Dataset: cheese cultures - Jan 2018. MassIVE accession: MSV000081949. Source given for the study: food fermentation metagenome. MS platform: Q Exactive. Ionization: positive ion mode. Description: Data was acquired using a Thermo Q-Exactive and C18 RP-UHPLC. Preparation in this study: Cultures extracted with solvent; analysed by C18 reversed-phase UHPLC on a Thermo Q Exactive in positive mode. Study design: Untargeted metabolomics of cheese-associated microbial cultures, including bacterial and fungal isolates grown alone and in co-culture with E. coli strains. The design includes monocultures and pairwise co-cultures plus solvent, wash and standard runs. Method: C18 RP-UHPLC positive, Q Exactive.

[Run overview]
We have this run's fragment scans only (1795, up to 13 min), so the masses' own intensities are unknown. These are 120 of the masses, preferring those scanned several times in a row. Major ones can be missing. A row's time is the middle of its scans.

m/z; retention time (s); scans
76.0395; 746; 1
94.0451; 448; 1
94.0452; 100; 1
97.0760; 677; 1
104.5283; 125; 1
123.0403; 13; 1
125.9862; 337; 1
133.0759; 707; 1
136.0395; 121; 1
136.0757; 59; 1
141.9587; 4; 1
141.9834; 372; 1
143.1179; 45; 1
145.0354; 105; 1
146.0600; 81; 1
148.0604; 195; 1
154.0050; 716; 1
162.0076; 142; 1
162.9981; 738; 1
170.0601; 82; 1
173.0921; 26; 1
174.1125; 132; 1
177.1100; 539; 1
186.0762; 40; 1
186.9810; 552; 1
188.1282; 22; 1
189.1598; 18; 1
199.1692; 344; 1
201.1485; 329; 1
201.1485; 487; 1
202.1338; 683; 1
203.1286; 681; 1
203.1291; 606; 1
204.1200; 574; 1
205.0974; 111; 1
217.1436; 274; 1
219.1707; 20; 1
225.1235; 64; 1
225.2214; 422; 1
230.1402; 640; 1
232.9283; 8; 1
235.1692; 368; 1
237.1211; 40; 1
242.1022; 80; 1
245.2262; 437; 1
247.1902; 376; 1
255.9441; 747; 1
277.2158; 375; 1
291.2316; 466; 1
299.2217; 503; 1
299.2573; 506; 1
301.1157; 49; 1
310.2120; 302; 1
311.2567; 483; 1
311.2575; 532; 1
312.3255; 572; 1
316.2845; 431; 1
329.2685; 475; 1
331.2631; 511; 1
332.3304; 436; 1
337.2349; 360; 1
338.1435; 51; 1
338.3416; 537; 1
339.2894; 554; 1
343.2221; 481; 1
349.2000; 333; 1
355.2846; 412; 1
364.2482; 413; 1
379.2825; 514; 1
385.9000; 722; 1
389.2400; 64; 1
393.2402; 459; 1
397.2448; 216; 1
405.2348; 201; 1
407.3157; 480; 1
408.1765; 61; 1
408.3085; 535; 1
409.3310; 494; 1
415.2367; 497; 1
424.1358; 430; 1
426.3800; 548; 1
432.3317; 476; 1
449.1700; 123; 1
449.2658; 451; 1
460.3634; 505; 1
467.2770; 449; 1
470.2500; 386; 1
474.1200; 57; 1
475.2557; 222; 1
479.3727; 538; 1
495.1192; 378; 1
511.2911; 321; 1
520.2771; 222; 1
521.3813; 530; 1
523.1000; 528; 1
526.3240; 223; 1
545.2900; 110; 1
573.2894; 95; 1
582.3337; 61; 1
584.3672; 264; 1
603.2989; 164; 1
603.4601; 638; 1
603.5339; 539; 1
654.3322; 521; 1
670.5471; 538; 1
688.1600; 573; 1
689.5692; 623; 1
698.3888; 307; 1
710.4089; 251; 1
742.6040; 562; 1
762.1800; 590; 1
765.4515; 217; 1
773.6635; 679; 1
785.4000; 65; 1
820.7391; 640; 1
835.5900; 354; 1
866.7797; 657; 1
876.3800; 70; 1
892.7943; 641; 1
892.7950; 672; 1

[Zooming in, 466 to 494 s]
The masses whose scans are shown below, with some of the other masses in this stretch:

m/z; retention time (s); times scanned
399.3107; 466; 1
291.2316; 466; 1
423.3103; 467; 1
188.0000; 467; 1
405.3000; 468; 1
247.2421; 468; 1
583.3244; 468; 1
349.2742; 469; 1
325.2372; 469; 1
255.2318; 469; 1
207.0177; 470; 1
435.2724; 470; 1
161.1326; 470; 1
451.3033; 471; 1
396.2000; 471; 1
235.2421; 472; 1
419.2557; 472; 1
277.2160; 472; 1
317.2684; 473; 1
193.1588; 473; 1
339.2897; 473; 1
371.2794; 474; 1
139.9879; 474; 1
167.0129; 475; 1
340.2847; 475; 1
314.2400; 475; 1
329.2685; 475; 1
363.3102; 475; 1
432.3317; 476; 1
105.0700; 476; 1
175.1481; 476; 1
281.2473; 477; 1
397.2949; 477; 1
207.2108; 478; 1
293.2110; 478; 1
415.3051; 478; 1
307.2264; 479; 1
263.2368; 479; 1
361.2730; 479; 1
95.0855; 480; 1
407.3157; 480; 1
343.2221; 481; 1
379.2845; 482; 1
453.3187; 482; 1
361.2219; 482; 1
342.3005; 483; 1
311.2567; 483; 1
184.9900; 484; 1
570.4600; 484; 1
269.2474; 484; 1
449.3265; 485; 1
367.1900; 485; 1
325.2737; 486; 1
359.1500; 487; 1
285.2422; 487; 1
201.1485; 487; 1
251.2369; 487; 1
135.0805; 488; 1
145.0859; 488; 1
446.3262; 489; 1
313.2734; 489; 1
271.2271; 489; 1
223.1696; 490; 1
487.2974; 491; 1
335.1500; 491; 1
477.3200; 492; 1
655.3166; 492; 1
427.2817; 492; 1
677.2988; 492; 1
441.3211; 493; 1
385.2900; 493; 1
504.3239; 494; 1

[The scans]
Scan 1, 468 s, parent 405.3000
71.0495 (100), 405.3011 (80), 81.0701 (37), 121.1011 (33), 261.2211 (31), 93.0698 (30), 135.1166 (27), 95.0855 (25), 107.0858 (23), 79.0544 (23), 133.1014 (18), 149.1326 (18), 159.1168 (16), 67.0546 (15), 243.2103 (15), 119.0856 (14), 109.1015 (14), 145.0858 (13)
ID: Tentative composition C25H41O4+.
Peak formulas, by exact mass:
  67.0546 C5H7+
  71.0495 C4H7O+
  79.0544 C6H7+
  81.0701 C6H9+
  93.0698 C7H9+
  95.0855 C7H11+
  107.0858 C8H11+
  109.1015 C8H13+
  119.0856 C9H11+
  121.1011 C9H13+
  133.1014 C10H13+
  135.1166 C10H15+
  145.0858 C7H13O3+
  149.1326 C11H17+
  159.1168 C12H15+
  243.2103 C18H27+ (C7H14O4 lost)
  261.2211 C18H29O+ (C7H12O3 lost)
  405.3011 precursor

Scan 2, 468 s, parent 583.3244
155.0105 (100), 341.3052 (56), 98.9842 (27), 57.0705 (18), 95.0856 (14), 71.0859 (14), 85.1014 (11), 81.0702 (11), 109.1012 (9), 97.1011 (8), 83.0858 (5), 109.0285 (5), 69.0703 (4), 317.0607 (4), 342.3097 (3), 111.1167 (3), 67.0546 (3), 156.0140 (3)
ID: Probably LPI 18:0, C27H53O12P, as [M+H-H2O]+. (p = 0.83).
Peak formulas, by exact mass:
  57.0705 C4H9+
  69.0703 C5H9+
  71.0859 C5H11+
  81.0702 C6H9+
  83.0858 C6H11+
  85.1014 C6H13+
  95.0856 C7H11+
  97.1011 C7H13+
  98.9842 H4O4P+
  109.0285 C6H5O2+
  109.1012 C8H13+
  155.0105 C3H8O5P+
  341.3052 C21H41O3+

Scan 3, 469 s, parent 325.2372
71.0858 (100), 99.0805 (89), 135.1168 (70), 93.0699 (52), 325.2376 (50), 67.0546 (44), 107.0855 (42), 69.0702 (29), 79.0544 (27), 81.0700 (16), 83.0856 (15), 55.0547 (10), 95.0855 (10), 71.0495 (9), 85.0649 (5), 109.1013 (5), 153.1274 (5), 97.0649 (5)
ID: Tentative composition C19H33O4+.
Peak formulas, by exact mass:
  55.0547 C4H7+
  67.0546 C5H7+
  69.0702 C5H9+
  71.0495 C4H7O+
  71.0858 C5H11+
  79.0544 C6H7+
  81.0700 C6H9+
  83.0856 C6H11+
  85.0649 C5H9O+
  93.0699 C7H9+
  95.0855 C7H11+
  97.0649 C6H9O+
  99.0805 C6H11O+
  107.0855 C8H11+
  109.1013 C8H13+
  135.1168 C10H15+ (C9H18O4 lost)
  153.1274 C10H17O+ (C9H16O3 lost)
  325.2376 precursor

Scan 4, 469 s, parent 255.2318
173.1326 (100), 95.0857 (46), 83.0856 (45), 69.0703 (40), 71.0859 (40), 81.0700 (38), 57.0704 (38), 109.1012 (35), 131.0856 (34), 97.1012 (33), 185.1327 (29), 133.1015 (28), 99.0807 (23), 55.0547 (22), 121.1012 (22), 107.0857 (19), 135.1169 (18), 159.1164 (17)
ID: The ion is C16H31O2+. (p = 1.00).
Peak formulas, by exact mass:
  55.0547 C4H7+
  57.0704 C4H9+ (C12H22O2 lost)
  69.0703 C5H9+ (C11H22O2 lost)
  71.0859 C5H11+ (C11H20O2 lost)
  81.0700 C6H9+ (C10H22O2 lost)
  83.0856 C6H11+ (C10H20O2 lost)
  95.0857 C7H11+ (C9H20O2 lost)
  97.1012 C7H13+ (C9H18O2 lost)
  99.0807 C6H11O+ (C10H20O lost)
  107.0857 C8H11+
  109.1012 C8H13+ (C8H18O2 lost)
  121.1012 C9H13+
  133.1015 C10H13+
  135.1169 C10H15+

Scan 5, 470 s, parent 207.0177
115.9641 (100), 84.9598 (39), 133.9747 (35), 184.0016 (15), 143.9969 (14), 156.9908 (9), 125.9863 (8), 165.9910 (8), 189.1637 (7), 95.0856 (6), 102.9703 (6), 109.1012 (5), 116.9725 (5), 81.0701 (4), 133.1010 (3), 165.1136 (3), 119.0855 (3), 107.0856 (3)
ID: Likely inorganic or metal-containing ion. This scan alone may not settle the call. (p = 0.78)

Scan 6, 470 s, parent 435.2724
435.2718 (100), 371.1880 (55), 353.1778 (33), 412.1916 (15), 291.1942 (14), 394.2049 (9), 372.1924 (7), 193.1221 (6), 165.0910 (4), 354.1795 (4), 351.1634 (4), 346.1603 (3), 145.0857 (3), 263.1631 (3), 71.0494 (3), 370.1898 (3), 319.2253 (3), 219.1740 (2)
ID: Low-mass fragments fit 145.0857 C7H13O3+, 71.0494 C4H7O+.

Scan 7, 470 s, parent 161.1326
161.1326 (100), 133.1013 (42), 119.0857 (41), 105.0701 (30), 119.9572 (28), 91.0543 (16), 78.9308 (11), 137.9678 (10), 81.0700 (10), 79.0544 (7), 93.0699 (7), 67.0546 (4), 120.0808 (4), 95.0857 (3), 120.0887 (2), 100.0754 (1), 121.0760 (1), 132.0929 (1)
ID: The ion is C12H17+. (p = 1.00).
Candidates for C12H18O [M+H-H2O]+, with the chance of each:
  CC1(C)C2CC=C(C3(O)CC3)C1C2, p=0.10
  2-ethenyl-6-ethylidenebicyclo[2.2.2]octan-2-ol, C=CC1(O)CC2CCC1C(=CC)C2, p=0.08
  none of these, p=0.82
Peak formulas, by exact mass:
  67.0546 C5H7+ (C7H10 lost)
  79.0544 C6H7+ (C6H10 lost)
  81.0700 C6H9+ (C6H8 lost)
  91.0543 C7H7+ (C5H10 lost)
  93.0699 C7H9+ (C5H8 lost)
  95.0857 C7H11+ (C5H6 lost)
  105.0701 C8H9+ (C4H8 lost)
  119.0857 C9H11+ (C3H6 lost)
  133.1013 C10H13+ (C2H4 lost)
  161.1326 precursor

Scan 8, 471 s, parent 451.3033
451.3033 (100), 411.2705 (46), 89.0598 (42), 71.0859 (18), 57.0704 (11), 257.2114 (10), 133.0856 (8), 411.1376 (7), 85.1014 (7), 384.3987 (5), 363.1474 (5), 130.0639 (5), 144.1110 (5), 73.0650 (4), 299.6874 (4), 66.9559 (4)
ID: Tentative composition C24H44NaO6+. (p = 0.70).
Candidates for C24H44O6 [M+Na]+, with the chance of each:
  Sorbitan monooleate, CCCCCCCCC=CCCCCCCCC(=O)OCC(O)C1OCC(O)C1O, p=0.22
  none of these, p=0.78
Peak formulas, by exact mass:
  57.0704 C4H9+
  71.0859 C5H11+
  73.0650 C4H9O+
  85.1014 C6H13+
  257.2114 C15H29O3+ (C9H15NaO3 lost)
  411.2705 C21H40NaO6+ (C3H4 lost)
  451.3033 precursor

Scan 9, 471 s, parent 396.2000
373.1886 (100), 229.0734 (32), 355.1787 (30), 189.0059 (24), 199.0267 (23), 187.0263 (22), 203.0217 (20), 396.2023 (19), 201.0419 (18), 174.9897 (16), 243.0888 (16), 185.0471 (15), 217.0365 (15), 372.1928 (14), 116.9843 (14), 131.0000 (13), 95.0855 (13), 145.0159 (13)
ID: Low-mass fragments fit 95.0855 C7H11+.

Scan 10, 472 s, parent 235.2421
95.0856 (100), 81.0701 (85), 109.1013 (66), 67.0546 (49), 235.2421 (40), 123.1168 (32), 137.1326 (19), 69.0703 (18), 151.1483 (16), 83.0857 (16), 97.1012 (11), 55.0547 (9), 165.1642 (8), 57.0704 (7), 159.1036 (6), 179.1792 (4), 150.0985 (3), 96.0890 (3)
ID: The ion is C17H31+. (p = 1.00).
Candidates, with the chance of each:
  heptadeca-8,10-dien-7-ol, CCCCCCC=CC=CC(O)CCCCCC as [M+H-H2O]+, p=0.14
  heptadeca-9,11-dien-8-ol, CCCCCC=CC=CC(O)CCCCCCC as [M+H-H2O]+, p=0.14
  heptadeca-7,9-dien-6-ol, CCCCCCCC=CC=CC(O)CCCCC as [M+H-H2O]+, p=0.13
  3Z,6Z,9Z-Heptadecatriene, CCC=CCC=CCC=CCCCCCCC as [M+H]+, p=0.08
  none of these, p=0.51
Peak formulas, by exact mass:
  55.0547 C4H7+ (C13H24 lost)
  57.0704 C4H9+ (C13H22 lost)
  67.0546 C5H7+ (C12H24 lost)
  69.0703 C5H9+ (C12H22 lost)
  81.0701 C6H9+ (C11H22 lost)
  83.0857 C6H11+ (C11H20 lost)
  95.0856 C7H11+ (C10H20 lost)
  97.1012 C7H13+ (C10H18 lost)
  109.1013 C8H13+ (C9H18 lost)
  123.1168 C9H15+ (C8H16 lost)
  137.1326 C10H17+ (C7H14 lost)
  151.1483 C11H19+ (C6H12 lost)
  165.1642 C12H21+ (C5H10 lost)
  179.1792 C13H23+ (C4H8 lost)
  235.2421 precursor

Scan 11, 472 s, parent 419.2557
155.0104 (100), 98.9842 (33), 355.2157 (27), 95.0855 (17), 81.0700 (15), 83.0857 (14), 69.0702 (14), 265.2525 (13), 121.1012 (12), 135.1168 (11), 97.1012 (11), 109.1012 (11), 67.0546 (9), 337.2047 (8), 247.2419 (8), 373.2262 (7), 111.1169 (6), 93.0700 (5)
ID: Tentatively CPA(18:1(9Z)/0:0), CCCCCCCCC=CCCCCCCCC(=O)OCC1COP(=O)(O)O1 or a related isomer (C21H39O6P, [M+H]+). (p = 0.50). Likely class: Glycerophospholipids.
Peak formulas, by exact mass:
  67.0546 C5H7+
  69.0702 C5H9+
  81.0700 C6H9+
  83.0857 C6H11+
  93.0700 C7H9+
  95.0855 C7H11+
  97.1012 C7H13+
  98.9842 H4O4P+
  109.1012 C8H13+
  111.1169 C8H15+
  121.1012 C9H13+
  135.1168 C10H15+
  155.0104 C3H8O5P+
  247.2419 C18H31+ (C3H9O6P lost)
  265.2525 C18H33O+ (C3H7O5P lost)

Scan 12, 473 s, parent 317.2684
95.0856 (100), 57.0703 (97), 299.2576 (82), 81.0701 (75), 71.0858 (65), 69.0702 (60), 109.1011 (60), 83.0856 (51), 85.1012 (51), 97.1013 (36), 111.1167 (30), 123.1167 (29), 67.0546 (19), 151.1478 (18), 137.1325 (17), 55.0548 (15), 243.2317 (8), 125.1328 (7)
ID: A weak lead: MG 15:0, C18H36O4, [M+H]+. (p = 0.67).
Peak formulas, by exact mass:
  55.0548 C4H7+
  57.0703 C4H9+
  67.0546 C5H7+
  69.0702 C5H9+
  71.0858 C5H11+
  81.0701 C6H9+
  83.0856 C6H11+
  85.1012 C6H13+
  95.0856 C7H11+
  97.1013 C7H13+
  109.1011 C8H13+
  111.1167 C8H15+
  123.1167 C9H15+
  125.1328 C9H17+ (C9H20O4 lost)
  137.1325 C10H17+
  151.1478 C11H19+
  243.2317 C15H31O2+ (C3H6O2 lost)
  299.2576 C18H35O3+ (H2O lost)

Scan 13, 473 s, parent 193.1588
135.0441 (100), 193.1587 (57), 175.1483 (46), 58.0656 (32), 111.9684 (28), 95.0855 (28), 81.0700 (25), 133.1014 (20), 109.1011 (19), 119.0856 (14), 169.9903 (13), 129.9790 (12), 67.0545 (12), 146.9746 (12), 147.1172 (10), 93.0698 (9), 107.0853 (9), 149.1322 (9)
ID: Ion C13H21O+, likely [M+H]+ of C13H20O; structure open.

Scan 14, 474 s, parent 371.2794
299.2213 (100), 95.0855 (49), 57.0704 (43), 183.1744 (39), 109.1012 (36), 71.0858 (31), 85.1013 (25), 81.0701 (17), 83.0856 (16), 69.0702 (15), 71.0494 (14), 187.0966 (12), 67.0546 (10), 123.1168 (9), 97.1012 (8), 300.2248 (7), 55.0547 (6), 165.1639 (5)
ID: Tentative composition C21H39O5+.
Peak formulas, by exact mass:
  55.0547 C4H7+
  57.0704 C4H9+
  67.0546 C5H7+
  69.0702 C5H9+
  71.0494 C4H7O+
  71.0858 C5H11+
  81.0701 C6H9+
  83.0856 C6H11+
  85.1013 C6H13+
  95.0855 C7H11+
  97.1012 C7H13+
  109.1012 C8H13+
  123.1168 C9H15+
  165.1639 C12H21+
  183.1744 C12H23O+ (C9H16O4 lost)
  187.0966 C9H15O4+ (C12H24O lost)
  299.2213 C17H31O4+ (C4H8O lost)

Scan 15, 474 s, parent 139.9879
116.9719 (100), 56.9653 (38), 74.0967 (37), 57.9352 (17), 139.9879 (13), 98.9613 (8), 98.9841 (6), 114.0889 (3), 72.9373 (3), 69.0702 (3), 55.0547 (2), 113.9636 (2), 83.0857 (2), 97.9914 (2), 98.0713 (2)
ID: Likely inorganic or metal-containing ion. (p = 0.80)

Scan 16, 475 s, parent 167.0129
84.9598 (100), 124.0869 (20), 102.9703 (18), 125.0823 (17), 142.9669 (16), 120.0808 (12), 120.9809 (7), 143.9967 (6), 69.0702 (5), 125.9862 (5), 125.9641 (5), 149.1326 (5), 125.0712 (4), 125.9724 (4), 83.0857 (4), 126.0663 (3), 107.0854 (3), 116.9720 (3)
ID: Likely inorganic or metal-containing ion. This scan alone may not settle the call. (p = 0.78)

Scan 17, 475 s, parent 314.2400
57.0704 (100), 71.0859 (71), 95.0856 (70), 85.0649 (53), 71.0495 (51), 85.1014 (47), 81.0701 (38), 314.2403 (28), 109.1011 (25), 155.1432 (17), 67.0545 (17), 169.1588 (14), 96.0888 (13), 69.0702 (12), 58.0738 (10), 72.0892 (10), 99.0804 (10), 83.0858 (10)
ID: Low-mass fragments fit 109.1011 C8H13+, 99.0804 C6H11O+, 95.0856 C7H11+, 85.1014 C6H13+, 85.0649 C5H9O+, 83.0858 C6H11+, 81.0701 C6H9+, 71.0859 C5H11+, 71.0495 C4H7O+, 69.0702 C5H9+, 67.0545 C5H7+, 57.0704 C4H9+.

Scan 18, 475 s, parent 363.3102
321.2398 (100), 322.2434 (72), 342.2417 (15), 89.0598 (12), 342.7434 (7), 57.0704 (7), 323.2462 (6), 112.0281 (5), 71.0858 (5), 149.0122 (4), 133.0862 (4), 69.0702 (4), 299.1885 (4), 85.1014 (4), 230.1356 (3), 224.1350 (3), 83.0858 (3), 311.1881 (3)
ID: The ion is C20H43O5+. Much of the strong signal is not assigned to this ion.

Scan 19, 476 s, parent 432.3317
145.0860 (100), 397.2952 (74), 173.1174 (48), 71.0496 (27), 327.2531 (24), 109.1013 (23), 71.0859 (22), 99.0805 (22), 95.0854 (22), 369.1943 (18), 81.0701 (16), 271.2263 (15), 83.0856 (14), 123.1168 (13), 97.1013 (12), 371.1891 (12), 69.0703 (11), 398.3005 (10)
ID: Tentative composition C23H46NO6+.
Peak formulas, by exact mass:
  69.0703 C5H9+
  71.0496 C4H7O+
  71.0859 C5H11+
  81.0701 C6H9+
  83.0856 C6H11+
  95.0854 C7H11+
  97.1013 C7H13+
  99.0805 C6H11O+
  109.1013 C8H13+
  123.1168 C9H15+
  145.0860 C7H13O3+
  173.1174 C9H17O3+
  271.2263 C16H31O3+ (C7H15NO3 lost)
  327.2531 C19H35O4+ (C4H11NO2 lost)
  397.2952 C23H41O5+ (H2O + NH3 lost)

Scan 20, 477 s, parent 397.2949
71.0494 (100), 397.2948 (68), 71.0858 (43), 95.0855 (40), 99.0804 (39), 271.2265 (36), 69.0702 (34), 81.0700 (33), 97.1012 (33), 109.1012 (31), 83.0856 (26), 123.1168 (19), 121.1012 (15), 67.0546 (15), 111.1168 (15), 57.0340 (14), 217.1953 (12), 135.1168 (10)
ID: The ion is C23H41O5+. (p = 0.99).
Peak formulas, by exact mass:
  57.0340 C3H5O+
  67.0546 C5H7+
  69.0702 C5H9+
  71.0494 C4H7O+
  71.0858 C5H11+
  81.0700 C6H9+
  83.0856 C6H11+
  95.0855 C7H11+
  97.1012 C7H13+
  99.0804 C6H11O+
  109.1012 C8H13+
  111.1168 C8H15+
  121.1012 C9H13+
  123.1168 C9H15+
  135.1168 C10H15+
  217.1953 C16H25+ (C7H16O5 lost)
  271.2265 C16H31O3+ (C7H10O2 lost)
  397.2948 precursor

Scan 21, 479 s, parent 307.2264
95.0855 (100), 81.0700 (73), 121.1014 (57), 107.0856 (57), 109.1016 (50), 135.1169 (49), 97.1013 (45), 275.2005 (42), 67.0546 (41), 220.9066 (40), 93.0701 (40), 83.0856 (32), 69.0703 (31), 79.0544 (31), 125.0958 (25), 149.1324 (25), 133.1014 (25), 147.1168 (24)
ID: Tentative composition C19H31O3+. This ion alone may not settle the call. (p = 0.55).
Peak formulas, by exact mass:
  67.0546 C5H7+
  69.0703 C5H9+
  79.0544 C6H7+
  81.0700 C6H9+
  83.0856 C6H11+
  93.0701 C7H9+
  95.0855 C7H11+
  97.1013 C7H13+
  107.0856 C8H11+
  109.1016 C8H13+ (C11H18O3 lost)
  121.1014 C9H13+ (C10H18O3 lost)
  125.0958 C8H13O+ (C11H18O2 lost)
  133.1014 C10H13+ (C9H18O3 lost)
  135.1169 C10H15+ (C9H16O3 lost)
  147.1168 C11H15+ (C8H16O3 lost)
  149.1324 C11H17+ (C8H14O3 lost)
  275.2005 C18H27O2+ (CH4O lost)

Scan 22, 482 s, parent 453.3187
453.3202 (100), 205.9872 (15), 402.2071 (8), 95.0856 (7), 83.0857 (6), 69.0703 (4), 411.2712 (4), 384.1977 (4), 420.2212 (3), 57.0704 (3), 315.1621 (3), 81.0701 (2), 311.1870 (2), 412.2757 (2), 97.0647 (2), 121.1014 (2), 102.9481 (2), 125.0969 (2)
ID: Mass differences fit C3H6 to 411.2712. Low-mass fragments fit 121.1014 C9H13+, 97.0647 C6H9O+, 95.0856 C7H11+, 83.0857 C6H11+, 81.0701 C6H9+, 69.0703 C5H9+, 57.0704 C4H9+.

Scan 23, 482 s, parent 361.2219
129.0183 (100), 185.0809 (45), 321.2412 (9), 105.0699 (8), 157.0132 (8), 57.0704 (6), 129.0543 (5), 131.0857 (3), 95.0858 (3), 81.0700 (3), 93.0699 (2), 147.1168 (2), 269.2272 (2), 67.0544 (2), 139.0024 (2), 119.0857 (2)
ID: [M+H]+ of C18H32O7: Tributyl citrate, CCCCOC(=O)CC(O)(CC(=O)OCCCC)C(=O)OCCCC, or an isomer much like it. (p = 0.96). Likely class: Carboxylic acids and derivatives.
Candidates for C18H32O7 [M+H]+, with the chance of each:
  Tributyl citrate, CCCCOC(=O)CC(O)(CC(=O)OCCCC)C(=O)OCCCC, p=0.28
  tris(2-methylpropyl) 2-hydroxypropane-1,2,3-tricarboxylate, CC(C)COC(=O)CC(O)(CC(=O)OCC(C)C)C(=O)OCC(C)C, p=0.04
  none of these, p=0.68
Peak formulas, by exact mass:
  57.0704 C4H9+
  105.0699 C8H9+
  129.0183 C5H5O4+
  129.0543 C6H9O3+
  157.0132 C6H5O5+
  185.0809 C9H13O4+ (C9H20O3 lost)

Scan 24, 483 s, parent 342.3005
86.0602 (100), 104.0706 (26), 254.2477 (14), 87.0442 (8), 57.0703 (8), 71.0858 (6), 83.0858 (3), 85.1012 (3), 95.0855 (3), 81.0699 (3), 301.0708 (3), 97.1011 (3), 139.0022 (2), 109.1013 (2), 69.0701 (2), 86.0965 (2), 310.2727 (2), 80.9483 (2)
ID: [M+H]+, C20H39NO3, CCCCCCCCCCCCCCCC(=O)NCCCC(=O)O, GABA-C16:0 [level 2] Alternative with the same formula: N-Stearoylglycine.
Peak formulas, by exact mass:
  57.0703 C4H9+
  69.0701 C5H9+
  71.0858 C5H11+
  81.0699 C6H9+
  83.0858 C6H11+
  85.1012 C6H13+
  86.0602 C4H8NO+
  87.0442 C4H7O2+
  95.0855 C7H11+
  97.1011 C7H13+
  104.0706 C4H10NO2+
  109.1013 C8H13+

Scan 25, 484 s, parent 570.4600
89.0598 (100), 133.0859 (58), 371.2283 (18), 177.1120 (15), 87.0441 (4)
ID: Ion C29H64NO9+, likely [M+NH4]+ of C29H60O9; structure open. (p = 0.96). Likely class: Organooxygen compounds.
Candidates for C29H60O9 [M+NH4]+, with the chance of each:
  CCCCCCCCCCCC(C)OCCOCCOCCOCCOCCOCCOCCOCCO, p=0.26
  CCCCCCCCCCCCCOCCOCCOCCOCCOCCOCCOCCOCCO, p=0.14
  CCCCCCCCCCC(CC)OCCOCCOCCOCCOCCOCCOCCOCCO (in silico), p=0.04
  CCCCCCC(CCCCCC)OCCOCCOCCOCCOCCOCCOCCOCCO (in silico), p=0.03
  none of these, p=0.53
Peak formulas, by exact mass:
  87.0441 C4H7O2+
  89.0598 C4H9O2+
  133.0859 C6H13O3+
  177.1120 C8H17O4+
  371.2283 C16H35O9+ (C13H29N lost)

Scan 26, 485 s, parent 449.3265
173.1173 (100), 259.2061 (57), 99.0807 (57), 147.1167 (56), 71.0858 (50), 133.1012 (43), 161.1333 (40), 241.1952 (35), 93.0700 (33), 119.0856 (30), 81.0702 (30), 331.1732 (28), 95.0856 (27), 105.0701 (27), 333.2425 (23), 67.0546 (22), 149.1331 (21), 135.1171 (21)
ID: The ion is C27H45O5+. (p = 0.99). Likely class: Glycerolipids.
Peak formulas, by exact mass:
  67.0546 C5H7+
  71.0858 C5H11+
  81.0702 C6H9+
  93.0700 C7H9+
  95.0856 C7H11+
  99.0807 C6H11O+
  105.0701 C8H9+
  119.0856 C9H11+
  133.1012 C10H13+
  135.1171 C10H15+
  147.1167 C11H15+
  149.1331 C11H17+
  161.1333 C12H17+
  173.1173 C9H17O3+
  241.1952 C18H25+
  259.2061 C18H27O+ (C9H18O4 lost)
  333.2425 C21H33O3+ (C6H12O2 lost)

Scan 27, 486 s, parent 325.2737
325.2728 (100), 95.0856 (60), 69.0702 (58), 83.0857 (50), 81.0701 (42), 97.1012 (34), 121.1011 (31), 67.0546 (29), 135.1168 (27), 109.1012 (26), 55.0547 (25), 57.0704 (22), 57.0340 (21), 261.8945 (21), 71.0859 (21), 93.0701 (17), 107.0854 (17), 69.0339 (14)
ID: The ion is C20H37O3+. (p = 1.00). Likely class: Glycerolipids.
Peak formulas, by exact mass:
  55.0547 C4H7+
  57.0340 C3H5O+
  57.0704 C4H9+
  67.0546 C5H7+
  69.0339 C4H5O+
  69.0702 C5H9+
  71.0859 C5H11+
  81.0701 C6H9+
  83.0857 C6H11+
  93.0701 C7H9+
  95.0856 C7H11+
  97.1012 C7H13+
  107.0854 C8H11+
  109.1012 C8H13+
  121.1011 C9H13+
  135.1168 C10H15+ (C10H22O3 lost)
  325.2728 precursor

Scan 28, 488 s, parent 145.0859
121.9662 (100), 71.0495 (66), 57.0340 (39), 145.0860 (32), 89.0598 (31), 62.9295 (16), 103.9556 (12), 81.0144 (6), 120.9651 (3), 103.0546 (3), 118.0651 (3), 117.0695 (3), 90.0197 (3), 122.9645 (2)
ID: The ion is C7H13O3+. (p = 1.00).
Candidates, with the chance of each:
  1-butyrylglycerol, CCCC(=O)OCC(O)CO as [M+H-H2O]+, p=0.21
  3-oxopropyl butanoate, CCCC(=O)OCCC=O as [M+H]+, p=0.03
  none of these, p=0.76
Peak formulas, by exact mass:
  57.0340 C3H5O+ (C4H8O2 lost)
  71.0495 C4H7O+ (C3H6O2 lost)
  89.0598 C4H9O2+ (C3H4O lost)
  145.0860 precursor

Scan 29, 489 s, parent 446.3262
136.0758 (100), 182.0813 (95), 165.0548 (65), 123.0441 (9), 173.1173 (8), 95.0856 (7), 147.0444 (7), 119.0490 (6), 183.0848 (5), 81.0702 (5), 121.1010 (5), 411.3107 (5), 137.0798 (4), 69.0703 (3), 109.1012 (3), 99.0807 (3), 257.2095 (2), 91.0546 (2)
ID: The ion is C27H44NO4+. (p = 1.00). Likely class: Carboxylic acids and derivatives.
Peak formulas, by exact mass:
  81.0702 C6H9+
  95.0856 C7H11+
  119.0490 C8H7O+
  121.1010 C9H13+
  123.0441 C7H7O2+
  136.0758 C8H10NO+
  147.0444 C9H7O2+
  165.0548 C9H9O3+
  173.1173 C9H17O3+
  182.0813 C9H12NO3+

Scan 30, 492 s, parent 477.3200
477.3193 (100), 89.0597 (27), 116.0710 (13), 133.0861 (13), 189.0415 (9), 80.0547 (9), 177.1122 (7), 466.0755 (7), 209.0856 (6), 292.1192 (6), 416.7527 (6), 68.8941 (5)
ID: Low-mass fragments fit 133.0861 C6H13O3+, 116.0710 C5H10NO2+, 89.0597 C4H9O2+. Often a marker: 133.0861 (polyethylene glycol unit), 89.0597 (polyethylene glycol unit); isomers are possible.

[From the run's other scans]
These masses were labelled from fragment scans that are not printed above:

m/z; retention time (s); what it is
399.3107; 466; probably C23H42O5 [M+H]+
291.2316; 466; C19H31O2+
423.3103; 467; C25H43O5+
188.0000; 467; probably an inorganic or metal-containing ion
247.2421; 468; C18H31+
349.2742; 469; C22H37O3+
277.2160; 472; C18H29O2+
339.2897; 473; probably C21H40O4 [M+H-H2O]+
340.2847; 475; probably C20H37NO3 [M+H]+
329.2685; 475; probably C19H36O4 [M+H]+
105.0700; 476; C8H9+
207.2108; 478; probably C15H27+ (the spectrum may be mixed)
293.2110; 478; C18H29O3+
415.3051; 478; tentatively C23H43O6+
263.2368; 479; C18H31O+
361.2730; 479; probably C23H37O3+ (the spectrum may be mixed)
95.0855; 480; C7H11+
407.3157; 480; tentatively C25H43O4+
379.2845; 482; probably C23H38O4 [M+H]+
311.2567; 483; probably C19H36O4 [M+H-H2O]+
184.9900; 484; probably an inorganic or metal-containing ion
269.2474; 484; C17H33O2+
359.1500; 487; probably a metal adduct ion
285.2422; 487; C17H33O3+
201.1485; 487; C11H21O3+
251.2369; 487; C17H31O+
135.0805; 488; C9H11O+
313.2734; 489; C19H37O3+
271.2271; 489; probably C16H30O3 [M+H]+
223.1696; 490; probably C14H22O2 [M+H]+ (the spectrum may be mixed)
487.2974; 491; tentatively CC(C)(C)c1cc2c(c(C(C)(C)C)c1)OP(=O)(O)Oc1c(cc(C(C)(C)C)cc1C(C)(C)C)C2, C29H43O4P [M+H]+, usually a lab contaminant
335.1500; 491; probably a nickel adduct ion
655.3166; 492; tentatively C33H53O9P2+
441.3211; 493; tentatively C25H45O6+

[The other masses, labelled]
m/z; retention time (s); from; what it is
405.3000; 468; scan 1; tentatively C25H41O4+
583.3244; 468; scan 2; likely LPI 18:0, C27H53O12P [M+H-H2O]+
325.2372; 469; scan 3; tentatively C19H33O4+
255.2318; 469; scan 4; C16H31O2+
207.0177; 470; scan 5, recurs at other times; probably an inorganic or metal-containing ion (perhaps background, or a peak's tail)
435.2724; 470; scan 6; not assigned
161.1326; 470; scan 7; C12H17+
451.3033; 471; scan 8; tentatively C24H44NaO6+
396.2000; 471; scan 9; not assigned
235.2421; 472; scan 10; C17H31+
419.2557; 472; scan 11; tentatively CPA(18:1(9Z)/0:0) or an isomer, C21H39O6P [M+H]+
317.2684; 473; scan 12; tentatively MG 15:0, C18H36O4 [M+H]+
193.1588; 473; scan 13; probably C13H20O [M+H]+
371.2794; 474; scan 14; tentatively C21H39O5+
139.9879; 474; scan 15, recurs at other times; probably an inorganic or metal-containing ion (perhaps background, or a peak's tail)
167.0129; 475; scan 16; probably an inorganic or metal-containing ion
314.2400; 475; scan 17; not assigned
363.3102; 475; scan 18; probably C20H43O5+ (the spectrum may be mixed)
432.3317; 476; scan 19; tentatively C23H46NO6+
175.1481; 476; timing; probably [M+H-H2O]+ of the molecule that gives 193.1588 (C13H20O)
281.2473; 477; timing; probably [M+H-2H2O]+ of the molecule that gives 317.2684 (tentatively MG 15:0)
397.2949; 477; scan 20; C23H41O5+
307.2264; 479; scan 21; tentatively C19H31O3+
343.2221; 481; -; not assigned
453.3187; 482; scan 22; not assigned
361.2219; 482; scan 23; Tributyl citrate or an isomer, C18H32O7 [M+H]+, usually a lab contaminant
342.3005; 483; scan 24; putatively GABA-C16:0 or an isomer, C20H39NO3 [M+H]+
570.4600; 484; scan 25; probably C29H60O9 [M+NH4]+
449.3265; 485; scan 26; C27H45O5+
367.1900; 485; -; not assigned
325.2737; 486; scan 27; C20H37O3+
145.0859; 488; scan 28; C7H13O3+
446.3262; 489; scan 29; C27H44NO4+
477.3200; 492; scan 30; not assigned
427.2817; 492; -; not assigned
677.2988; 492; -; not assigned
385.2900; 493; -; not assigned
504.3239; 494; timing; probably [M+NH4]+ of the molecule that gives 487.2974 (C29H43O4P), usually a lab contaminant

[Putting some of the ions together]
- At 473 s, 2 masses probably come from one molecule, tentatively MG 15:0 (C18H36O4): 317.2684 [M+H]+ and 281.2473 [M+H-2H2O]+.
- At 473 s, 2 masses probably come from one molecule, C13H20O: 193.1588 [M+H]+ and 175.1481 [M+H-H2O]+.
- At 491 s, 2 masses probably come from one molecule, tentatively CC(C)(C)c1cc2c(c(C(C)(C)C)c1)OP(=O)(O)Oc1c(cc(C(C)(C)C)cc1C(C)(C)C)C2 (C29H43O4P), usually a lab contaminant: 487.2974 [M+H]+ and 504.3239 [M+NH4]+.